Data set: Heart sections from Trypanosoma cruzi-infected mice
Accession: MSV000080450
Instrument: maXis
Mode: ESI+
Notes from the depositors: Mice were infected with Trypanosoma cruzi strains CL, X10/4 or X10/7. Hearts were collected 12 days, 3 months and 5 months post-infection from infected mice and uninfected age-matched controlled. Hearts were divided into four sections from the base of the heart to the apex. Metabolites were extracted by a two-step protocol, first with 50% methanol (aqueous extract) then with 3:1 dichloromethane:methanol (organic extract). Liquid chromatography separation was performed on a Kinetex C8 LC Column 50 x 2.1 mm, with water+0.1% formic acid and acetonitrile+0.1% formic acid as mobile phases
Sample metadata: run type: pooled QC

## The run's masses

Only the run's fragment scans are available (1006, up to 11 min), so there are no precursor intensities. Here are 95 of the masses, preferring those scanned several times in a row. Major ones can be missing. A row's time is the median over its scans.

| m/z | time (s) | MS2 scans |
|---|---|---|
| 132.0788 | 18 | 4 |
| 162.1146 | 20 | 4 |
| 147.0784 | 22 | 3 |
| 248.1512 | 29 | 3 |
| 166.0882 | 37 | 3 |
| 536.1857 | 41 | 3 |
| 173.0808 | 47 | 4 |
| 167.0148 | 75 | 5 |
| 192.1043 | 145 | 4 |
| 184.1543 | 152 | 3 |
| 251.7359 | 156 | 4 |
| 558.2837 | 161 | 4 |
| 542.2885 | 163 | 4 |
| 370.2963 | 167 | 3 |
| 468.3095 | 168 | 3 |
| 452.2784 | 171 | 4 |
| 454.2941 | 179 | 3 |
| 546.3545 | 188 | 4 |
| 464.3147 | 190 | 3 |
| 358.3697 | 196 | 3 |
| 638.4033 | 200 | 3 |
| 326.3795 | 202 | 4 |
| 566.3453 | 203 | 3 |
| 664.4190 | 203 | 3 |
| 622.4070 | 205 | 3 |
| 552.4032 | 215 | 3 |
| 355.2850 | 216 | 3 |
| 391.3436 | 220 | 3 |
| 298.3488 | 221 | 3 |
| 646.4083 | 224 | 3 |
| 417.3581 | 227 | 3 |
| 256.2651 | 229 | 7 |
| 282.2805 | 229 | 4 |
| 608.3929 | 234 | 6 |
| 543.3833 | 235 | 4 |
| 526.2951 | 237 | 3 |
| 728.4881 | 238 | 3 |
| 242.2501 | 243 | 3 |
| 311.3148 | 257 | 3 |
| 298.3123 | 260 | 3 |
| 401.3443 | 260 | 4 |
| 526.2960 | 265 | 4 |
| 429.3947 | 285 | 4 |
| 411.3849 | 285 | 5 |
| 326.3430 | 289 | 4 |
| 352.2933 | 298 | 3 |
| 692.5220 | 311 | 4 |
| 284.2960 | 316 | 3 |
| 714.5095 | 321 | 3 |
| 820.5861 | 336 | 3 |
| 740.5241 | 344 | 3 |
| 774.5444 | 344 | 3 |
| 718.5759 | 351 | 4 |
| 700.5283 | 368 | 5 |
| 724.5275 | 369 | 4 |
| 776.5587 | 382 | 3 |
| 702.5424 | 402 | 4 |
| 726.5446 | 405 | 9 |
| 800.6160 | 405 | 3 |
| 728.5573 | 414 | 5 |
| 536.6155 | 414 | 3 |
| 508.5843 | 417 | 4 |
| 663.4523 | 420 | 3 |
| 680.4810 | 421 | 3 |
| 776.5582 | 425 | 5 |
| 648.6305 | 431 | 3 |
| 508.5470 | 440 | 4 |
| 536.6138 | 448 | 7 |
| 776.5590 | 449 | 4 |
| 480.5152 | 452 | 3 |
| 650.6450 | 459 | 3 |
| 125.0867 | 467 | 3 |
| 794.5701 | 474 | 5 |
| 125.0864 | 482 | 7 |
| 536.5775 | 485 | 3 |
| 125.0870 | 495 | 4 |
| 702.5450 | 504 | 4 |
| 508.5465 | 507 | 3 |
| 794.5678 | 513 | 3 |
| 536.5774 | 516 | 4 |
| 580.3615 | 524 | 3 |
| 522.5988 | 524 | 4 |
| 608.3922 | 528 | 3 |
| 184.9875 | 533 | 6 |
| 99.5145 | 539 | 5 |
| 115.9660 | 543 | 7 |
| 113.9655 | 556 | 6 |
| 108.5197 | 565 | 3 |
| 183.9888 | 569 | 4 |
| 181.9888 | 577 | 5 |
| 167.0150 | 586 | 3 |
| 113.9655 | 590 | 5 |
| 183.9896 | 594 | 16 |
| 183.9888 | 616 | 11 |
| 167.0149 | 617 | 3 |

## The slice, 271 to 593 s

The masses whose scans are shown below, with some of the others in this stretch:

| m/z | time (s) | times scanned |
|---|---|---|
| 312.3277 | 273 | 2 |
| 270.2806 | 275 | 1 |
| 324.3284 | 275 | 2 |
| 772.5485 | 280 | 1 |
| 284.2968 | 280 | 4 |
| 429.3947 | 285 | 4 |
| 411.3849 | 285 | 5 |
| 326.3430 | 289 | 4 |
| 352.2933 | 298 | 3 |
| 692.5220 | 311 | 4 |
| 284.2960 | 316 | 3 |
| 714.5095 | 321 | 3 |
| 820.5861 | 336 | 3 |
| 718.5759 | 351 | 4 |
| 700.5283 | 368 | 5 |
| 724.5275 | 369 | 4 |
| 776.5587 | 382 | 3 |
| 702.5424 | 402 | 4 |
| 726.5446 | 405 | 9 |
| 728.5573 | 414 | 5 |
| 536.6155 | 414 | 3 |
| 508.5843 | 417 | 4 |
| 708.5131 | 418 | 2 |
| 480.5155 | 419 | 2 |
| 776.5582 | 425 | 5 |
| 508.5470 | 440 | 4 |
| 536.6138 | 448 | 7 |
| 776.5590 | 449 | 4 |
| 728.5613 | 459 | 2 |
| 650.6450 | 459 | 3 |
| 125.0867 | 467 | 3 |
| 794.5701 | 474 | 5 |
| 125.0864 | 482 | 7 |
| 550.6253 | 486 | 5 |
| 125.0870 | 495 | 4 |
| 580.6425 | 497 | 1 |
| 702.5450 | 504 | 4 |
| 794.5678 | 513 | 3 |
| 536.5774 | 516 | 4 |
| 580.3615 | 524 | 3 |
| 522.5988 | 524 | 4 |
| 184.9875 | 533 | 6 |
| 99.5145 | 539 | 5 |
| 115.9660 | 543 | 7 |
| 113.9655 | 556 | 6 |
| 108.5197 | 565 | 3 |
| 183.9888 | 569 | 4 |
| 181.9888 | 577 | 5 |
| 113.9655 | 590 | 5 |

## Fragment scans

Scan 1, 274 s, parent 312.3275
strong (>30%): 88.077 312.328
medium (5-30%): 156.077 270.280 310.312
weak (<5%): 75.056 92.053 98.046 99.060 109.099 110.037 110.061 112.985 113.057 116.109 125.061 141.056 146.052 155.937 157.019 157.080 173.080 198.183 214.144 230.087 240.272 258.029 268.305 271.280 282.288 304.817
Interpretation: Likely formula C20H41NO ([M+H]+, ion C20H42NO+). A better scan would help confirm this.
Structure candidates for C20H41NO [M+H]+, most likely first: N-propylheptadecanamide, CCCCCCCCCCCCCCCCC(=O)NCCC 12% | something else 88%
Fragment ions: 88.077 = C4H10NO+ | 116.109 = C6H14NO+ | 198.183 = C12H24NO+ | 270.280 = C17H36NO+ | 312.328 = C20H42NO+ precursor

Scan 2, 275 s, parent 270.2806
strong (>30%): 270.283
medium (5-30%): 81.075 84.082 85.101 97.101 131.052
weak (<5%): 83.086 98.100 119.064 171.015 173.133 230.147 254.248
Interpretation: Ion formula probably C17H36NO+.
Fragment ions: 83.086 = C6H11+ | 84.082 = C5H10N+ | 85.101 = C6H13+ | 97.101 = C7H13+ | 254.248 = C16H32NO+ | 270.283 = C17H36NO+ precursor

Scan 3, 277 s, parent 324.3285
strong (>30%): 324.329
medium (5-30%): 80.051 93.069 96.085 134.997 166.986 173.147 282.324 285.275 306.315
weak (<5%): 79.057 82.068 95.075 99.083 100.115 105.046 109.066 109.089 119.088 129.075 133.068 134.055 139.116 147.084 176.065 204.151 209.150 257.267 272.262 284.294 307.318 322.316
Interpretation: Ion formula probably C21H42NO+. A better scan would help confirm this.

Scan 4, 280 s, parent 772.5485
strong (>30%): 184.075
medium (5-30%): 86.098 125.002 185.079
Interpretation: Probably PC 34:3;O, C42H78NO9P, as [M+H]+.
Fragment ions: 86.098 = C5H12N+

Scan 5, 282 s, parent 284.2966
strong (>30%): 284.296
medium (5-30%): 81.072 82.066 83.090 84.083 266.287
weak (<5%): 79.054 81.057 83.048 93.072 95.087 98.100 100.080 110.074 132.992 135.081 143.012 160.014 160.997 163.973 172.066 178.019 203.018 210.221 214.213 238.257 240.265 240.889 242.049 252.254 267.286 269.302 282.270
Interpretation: Ion formula probably C18H38NO+. A better scan would help confirm this.

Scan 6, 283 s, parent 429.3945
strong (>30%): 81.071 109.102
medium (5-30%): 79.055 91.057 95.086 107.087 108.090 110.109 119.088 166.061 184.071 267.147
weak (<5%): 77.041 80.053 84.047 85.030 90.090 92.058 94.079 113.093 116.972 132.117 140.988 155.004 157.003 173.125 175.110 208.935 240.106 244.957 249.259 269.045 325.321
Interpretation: Ion formula probably C26H53O4+. A better scan would help confirm this.
Fragment ions: 79.055 = C6H7+ | 81.071 = C6H9+ | 95.086 = C7H11+ | 107.087 = C8H11+ | 109.102 = C8H13+

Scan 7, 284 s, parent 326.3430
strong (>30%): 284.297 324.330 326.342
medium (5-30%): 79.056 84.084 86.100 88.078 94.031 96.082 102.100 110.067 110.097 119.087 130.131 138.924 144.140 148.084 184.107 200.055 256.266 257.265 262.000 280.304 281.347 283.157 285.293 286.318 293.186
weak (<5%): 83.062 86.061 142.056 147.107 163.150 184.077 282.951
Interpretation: Ion formula probably C21H44NO+.

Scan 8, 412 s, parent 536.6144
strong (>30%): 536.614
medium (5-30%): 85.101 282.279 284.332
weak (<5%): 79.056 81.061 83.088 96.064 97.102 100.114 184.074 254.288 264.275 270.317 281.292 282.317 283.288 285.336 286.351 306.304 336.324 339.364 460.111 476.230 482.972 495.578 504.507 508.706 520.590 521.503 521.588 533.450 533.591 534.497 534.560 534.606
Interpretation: Ion formula probably C37H78N+.

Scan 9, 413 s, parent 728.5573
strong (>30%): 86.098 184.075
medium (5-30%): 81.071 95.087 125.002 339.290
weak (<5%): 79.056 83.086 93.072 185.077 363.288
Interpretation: Ion formula probably C41H79NO7P+. Class: Glycerophospholipids.
Fragment ions: 79.056 = C6H7+ | 81.071 = C6H9+ | 86.098 = C5H12N+ | 95.087 = C7H11+ | 339.290 = C21H39O3+ | 363.288 = C23H39O3+

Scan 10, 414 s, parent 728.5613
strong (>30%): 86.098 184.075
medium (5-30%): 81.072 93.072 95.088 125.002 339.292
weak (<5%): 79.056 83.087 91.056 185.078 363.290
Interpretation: Ion formula probably C41H79NO7P+. Class: Glycerophospholipids.
Fragment ions: 79.056 = C6H7+ | 81.072 = C6H9+ | 86.098 = C5H12N+ | 339.292 = C21H39O3+

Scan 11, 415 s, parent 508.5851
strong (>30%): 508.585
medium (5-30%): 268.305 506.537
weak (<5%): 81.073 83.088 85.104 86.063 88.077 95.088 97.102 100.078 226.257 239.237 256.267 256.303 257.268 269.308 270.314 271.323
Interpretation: By mass alone: 97.102 C7H13+, 88.077 C4H10NO+. No confident formula. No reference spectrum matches.

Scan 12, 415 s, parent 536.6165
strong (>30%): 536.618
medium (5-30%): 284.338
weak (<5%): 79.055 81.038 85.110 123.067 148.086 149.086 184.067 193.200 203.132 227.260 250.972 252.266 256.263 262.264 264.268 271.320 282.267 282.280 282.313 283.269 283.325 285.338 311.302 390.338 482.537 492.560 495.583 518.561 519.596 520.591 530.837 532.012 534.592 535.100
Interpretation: Ion formula probably C37H78N+. A better scan would help confirm this.

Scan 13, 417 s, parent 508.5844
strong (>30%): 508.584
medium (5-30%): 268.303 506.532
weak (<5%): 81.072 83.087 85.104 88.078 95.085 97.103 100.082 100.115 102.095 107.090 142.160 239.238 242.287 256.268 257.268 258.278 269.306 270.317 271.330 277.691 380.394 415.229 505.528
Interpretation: By mass alone: 97.103 C7H13+, 83.087 C6H11+, 81.072 C6H9+. No confident formula. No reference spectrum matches.

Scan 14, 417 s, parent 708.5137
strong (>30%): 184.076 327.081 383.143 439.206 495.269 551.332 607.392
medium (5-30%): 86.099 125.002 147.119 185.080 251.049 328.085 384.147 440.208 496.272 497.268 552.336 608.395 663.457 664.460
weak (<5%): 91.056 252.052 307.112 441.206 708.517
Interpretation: Neutral losses: C2H7N to 663.457. Formula candidates: C37H75NO9P+, score 0.12. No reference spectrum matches.

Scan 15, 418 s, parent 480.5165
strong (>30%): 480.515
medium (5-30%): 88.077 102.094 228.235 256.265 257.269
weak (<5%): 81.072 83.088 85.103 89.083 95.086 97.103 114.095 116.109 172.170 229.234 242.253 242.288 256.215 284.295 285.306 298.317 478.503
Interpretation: Likely formula C32H65NO ([M+H]+, ion C32H66NO+). Class: Fatty Acyls.
Fragment ions: 85.103 = C6H13+ | 88.077 = C4H10NO+ | 95.086 = C7H11+ | 97.103 = C7H13+ | 172.170 = C10H22NO+ | 228.235 = C14H30NO+ | 256.265 = C16H34NO+ | 284.295 = C18H38NO+ | 480.515 = C32H66NO+ precursor

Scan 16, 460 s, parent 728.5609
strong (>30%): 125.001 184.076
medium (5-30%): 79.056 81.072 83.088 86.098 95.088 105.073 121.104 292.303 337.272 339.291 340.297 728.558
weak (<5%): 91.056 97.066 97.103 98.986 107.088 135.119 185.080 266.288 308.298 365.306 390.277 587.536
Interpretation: Likely formula C41H78NO7P ([M+H]+, ion C41H79NO7P+). Class: Glycerophospholipids.
Fragment ions: 79.056 = C6H7+ | 91.056 = C7H7+ | 135.119 = C10H15+ | 184.076 = C12H10NO+ | 292.303 = C20H38N+ | 308.298 = C20H38NO+ | 337.272 = C21H37O3+ | 339.291 = C21H39O3+ | 365.306 = C23H41O3+ | 728.558 = C41H79NO7P+ precursor

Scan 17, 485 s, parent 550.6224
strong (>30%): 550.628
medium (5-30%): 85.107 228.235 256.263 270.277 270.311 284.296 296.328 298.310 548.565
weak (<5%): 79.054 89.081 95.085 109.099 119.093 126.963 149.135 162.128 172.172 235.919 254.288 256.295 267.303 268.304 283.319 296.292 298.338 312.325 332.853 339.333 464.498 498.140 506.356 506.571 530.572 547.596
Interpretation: By mass alone: 172.172 C10H22NO+. No confident formula. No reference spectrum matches.

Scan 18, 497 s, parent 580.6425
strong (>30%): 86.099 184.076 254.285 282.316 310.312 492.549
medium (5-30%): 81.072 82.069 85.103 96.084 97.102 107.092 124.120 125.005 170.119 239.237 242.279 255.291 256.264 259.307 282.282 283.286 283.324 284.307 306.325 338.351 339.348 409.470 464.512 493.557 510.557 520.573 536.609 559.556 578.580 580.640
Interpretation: By mass alone: 97.102 C7H13+, 85.103 C6H13+. Formula candidates: C39H82NO+, score 0.28. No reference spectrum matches.

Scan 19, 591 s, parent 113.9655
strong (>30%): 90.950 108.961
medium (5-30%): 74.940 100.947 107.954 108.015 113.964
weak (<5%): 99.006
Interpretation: Reads as iron adduct ion (FeC2H4NO+). A better scan would help confirm this.

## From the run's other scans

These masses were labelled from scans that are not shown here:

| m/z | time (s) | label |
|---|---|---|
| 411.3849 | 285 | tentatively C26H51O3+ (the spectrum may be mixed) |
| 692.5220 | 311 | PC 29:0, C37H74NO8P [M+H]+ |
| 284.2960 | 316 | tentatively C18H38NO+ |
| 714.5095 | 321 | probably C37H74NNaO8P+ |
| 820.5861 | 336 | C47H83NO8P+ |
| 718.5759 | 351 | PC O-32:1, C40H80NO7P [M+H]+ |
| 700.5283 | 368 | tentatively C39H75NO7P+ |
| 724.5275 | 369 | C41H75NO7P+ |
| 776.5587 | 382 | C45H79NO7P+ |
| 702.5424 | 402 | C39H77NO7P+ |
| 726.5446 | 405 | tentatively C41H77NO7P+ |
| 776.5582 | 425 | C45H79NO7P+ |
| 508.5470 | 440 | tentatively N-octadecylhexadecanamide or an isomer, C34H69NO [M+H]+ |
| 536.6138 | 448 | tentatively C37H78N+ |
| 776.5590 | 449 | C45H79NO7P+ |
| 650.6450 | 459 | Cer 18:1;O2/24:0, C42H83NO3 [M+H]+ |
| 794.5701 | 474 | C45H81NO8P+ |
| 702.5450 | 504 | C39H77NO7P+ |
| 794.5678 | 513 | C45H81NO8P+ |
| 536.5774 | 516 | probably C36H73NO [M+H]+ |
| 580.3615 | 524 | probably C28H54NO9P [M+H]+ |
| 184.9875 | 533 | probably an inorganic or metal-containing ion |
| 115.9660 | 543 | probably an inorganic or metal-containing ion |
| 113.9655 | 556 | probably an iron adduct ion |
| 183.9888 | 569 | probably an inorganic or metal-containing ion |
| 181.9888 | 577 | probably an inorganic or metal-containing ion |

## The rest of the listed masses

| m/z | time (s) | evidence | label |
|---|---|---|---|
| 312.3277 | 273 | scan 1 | probably C20H41NO [M+H]+ |
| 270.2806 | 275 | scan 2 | tentatively C17H36NO+ |
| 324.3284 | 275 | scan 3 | tentatively C21H42NO+ |
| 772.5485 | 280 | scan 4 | likely PC 34:3;O, C42H78NO9P [M+H]+ |
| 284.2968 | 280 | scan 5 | tentatively C18H38NO+ |
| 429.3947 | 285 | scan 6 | tentatively C26H53O4+ |
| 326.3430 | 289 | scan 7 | tentatively C21H44NO+ |
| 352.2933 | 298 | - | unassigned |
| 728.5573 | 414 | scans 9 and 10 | tentatively C41H79NO7P+ |
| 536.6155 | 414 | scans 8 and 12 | tentatively C37H78N+ |
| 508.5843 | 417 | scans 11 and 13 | unassigned |
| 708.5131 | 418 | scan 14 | unassigned |
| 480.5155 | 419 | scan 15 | probably C32H65NO [M+H]+ |
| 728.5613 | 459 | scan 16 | probably C41H78NO7P [M+H]+ |
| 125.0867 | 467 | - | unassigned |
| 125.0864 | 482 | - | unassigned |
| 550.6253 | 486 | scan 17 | unassigned |
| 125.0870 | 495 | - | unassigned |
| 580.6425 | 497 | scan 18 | unassigned |
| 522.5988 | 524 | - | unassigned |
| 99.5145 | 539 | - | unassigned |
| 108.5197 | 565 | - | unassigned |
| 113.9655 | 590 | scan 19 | probably an iron adduct ion |